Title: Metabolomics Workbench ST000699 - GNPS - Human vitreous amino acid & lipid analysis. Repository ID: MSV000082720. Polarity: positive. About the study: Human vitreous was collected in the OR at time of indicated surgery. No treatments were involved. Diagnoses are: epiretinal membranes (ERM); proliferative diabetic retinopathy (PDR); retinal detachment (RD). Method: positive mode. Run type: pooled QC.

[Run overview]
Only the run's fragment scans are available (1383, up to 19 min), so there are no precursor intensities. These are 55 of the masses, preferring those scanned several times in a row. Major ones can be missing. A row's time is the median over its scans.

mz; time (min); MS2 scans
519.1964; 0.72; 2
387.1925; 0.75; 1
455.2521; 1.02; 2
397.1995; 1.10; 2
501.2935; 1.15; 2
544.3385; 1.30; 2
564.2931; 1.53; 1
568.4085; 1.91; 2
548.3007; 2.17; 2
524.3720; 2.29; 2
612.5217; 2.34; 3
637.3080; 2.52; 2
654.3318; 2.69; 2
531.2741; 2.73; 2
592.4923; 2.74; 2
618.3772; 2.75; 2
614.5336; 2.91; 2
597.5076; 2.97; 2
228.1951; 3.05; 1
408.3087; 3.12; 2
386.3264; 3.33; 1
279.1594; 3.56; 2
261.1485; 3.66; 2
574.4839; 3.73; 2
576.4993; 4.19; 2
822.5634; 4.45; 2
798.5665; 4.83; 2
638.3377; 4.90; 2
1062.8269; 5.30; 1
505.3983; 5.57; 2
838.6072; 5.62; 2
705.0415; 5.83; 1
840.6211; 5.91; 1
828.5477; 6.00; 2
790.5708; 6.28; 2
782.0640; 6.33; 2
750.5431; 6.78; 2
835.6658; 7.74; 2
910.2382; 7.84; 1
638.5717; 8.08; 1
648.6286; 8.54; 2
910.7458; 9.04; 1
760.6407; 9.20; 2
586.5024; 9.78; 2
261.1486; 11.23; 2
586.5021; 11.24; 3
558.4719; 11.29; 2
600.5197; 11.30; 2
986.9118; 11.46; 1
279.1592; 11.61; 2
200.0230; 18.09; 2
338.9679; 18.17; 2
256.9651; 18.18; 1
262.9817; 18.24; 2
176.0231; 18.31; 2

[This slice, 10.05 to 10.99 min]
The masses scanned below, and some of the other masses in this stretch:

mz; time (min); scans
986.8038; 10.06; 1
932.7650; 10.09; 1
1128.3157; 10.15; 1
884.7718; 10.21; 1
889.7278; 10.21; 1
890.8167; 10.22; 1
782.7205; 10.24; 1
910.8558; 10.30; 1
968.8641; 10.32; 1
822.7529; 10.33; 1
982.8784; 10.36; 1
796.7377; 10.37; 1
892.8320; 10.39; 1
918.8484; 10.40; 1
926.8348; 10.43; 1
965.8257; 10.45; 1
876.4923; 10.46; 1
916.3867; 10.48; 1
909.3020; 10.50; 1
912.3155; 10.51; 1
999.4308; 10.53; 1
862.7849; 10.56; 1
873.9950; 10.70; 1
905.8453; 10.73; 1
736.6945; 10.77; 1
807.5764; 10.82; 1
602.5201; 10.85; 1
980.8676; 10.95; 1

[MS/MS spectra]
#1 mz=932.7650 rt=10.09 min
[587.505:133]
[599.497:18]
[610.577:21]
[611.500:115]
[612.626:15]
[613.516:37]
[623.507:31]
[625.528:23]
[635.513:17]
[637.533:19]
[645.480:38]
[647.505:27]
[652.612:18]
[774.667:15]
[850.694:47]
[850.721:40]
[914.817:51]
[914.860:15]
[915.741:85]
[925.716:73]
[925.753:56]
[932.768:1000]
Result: Tentative composition C60H102NO6+.
Annotated peaks: m/z 587.505 C38H67O4+ | m/z 610.577 C38H76NO4+ | m/z 612.626 C39H82NO3+ | m/z 613.516 C40H69O4+ | m/z 623.507 C41H67O4+ | m/z 635.513 C38H69NO6+• | m/z 647.505 C43H67O4+ | m/z 652.612 C45H80O2+• | m/z 850.694 C54H92NO6+ | m/z 850.721 C59H94O3+• | m/z 915.741 C60H99O6+ | m/z 932.768 precursor

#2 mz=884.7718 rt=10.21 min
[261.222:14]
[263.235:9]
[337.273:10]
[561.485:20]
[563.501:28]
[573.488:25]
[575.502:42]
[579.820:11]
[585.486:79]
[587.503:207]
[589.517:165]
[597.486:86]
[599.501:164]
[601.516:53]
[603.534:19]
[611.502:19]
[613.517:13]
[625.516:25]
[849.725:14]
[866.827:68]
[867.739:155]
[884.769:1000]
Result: Lipid: TG 53:5 (C56H98O6, [M+NH4]+).
Annotated peaks: m/z 261.222 C18H29O+ | m/z 337.273 C21H37O3+ | m/z 561.485 C36H65O4+ | m/z 563.501 C36H67O4+ | m/z 573.488 C37H65O4+ | m/z 575.502 C37H67O4+ | m/z 585.486 C38H65O4+ | m/z 587.503 C38H67O4+ | m/z 589.517 C38H69O4+ | m/z 597.486 C39H65O4+ | m/z 599.501 C39H67O4+ | m/z 601.516 C39H69O4+ | m/z 603.534 C39H71O4+ | m/z 611.502 C40H67O4+ | m/z 613.517 C40H69O4+ | m/z 625.516 C41H69O4+ | m/z 867.739 C56H99O6+ | m/z 884.769 precursor

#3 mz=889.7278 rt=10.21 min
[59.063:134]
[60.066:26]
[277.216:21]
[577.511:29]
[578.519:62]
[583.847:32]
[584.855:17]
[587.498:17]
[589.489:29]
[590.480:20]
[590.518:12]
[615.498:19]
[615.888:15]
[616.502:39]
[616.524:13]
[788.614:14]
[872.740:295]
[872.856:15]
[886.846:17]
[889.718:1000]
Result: Comes out with scan 2, and the two masses fit one molecule, C56H98O6, as [M+NH4]+ there and [M+Na]+ here. So this ion is probably C56H98NaO6+.

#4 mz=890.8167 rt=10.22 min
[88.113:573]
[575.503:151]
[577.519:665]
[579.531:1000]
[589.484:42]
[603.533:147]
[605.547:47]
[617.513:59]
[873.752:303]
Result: Ion formula C56H108NO6+; adduct and structure open. This scan alone may not settle the call.
Annotated peaks: m/z 575.503 C37H67O4+ | m/z 577.519 C37H69O4+ | m/z 603.533 C39H71O4+ | m/z 605.547 C39H73O4+

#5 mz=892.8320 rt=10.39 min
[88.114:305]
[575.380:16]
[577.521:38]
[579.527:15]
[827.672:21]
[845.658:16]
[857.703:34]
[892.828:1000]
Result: Tentative composition C56H110NO6+. This scan alone may not settle the call.

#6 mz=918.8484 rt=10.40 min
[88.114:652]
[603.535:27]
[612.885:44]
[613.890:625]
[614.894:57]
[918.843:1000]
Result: Tentative composition C58H112NO6+.

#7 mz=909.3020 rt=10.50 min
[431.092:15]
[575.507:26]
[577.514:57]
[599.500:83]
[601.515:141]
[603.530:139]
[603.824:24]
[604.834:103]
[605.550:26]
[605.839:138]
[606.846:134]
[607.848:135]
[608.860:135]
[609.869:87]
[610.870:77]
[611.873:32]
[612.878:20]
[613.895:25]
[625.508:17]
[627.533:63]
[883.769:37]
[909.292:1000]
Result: No confident match or formula.

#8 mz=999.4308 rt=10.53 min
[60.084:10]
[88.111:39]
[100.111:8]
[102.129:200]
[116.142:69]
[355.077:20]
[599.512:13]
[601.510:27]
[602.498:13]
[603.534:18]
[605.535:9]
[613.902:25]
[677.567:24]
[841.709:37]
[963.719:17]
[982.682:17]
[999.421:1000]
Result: Small ions: 102.129 C6H16N+, 88.111 C5H14N+.

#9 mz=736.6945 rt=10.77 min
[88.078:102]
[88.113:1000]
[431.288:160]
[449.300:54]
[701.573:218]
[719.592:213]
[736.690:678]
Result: Small ions: 88.113 C5H14N+. Formula candidates: C50H90NO2+, score 0.08.

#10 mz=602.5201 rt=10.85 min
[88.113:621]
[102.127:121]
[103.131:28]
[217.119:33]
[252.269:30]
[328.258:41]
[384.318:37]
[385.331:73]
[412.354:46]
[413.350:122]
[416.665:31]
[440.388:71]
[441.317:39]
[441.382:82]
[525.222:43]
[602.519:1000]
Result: Small ions: 102.127 C6H16N+, 88.113 C5H14N+.

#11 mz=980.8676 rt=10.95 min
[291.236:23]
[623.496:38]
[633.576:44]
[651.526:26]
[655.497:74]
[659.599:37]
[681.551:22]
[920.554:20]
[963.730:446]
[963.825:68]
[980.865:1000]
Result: Tentative composition C63H114NO6+.

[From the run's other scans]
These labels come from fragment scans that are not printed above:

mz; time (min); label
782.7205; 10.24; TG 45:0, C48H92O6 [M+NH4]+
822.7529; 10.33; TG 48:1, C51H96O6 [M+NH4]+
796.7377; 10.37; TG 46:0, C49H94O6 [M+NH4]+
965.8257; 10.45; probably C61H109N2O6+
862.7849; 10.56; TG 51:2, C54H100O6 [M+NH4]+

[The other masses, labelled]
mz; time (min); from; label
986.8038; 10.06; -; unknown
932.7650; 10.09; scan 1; tentatively C60H102NO6+
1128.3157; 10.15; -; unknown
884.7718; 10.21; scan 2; TG 53:5, C56H98O6 [M+NH4]+
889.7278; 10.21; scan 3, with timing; probably [M+Na]+ of the molecule that gives 884.7718 (TG 53:5)
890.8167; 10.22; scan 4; probably C56H108NO6+
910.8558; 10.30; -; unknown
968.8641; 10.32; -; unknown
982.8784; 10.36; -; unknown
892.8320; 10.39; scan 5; tentatively C56H110NO6+
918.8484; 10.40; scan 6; tentatively C58H112NO6+
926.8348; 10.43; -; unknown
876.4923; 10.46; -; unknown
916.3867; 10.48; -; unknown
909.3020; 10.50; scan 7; unknown
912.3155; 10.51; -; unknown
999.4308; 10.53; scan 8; unknown
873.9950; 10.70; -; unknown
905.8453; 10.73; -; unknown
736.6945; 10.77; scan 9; unknown
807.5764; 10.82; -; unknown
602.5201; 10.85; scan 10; unknown
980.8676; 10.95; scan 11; tentatively C63H114NO6+

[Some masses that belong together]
- At 10.21 min, 2 masses probably come from one molecule, TG 53:5 (C56H98O6): 884.7718 [M+NH4]+ and 889.7278 [M+Na]+.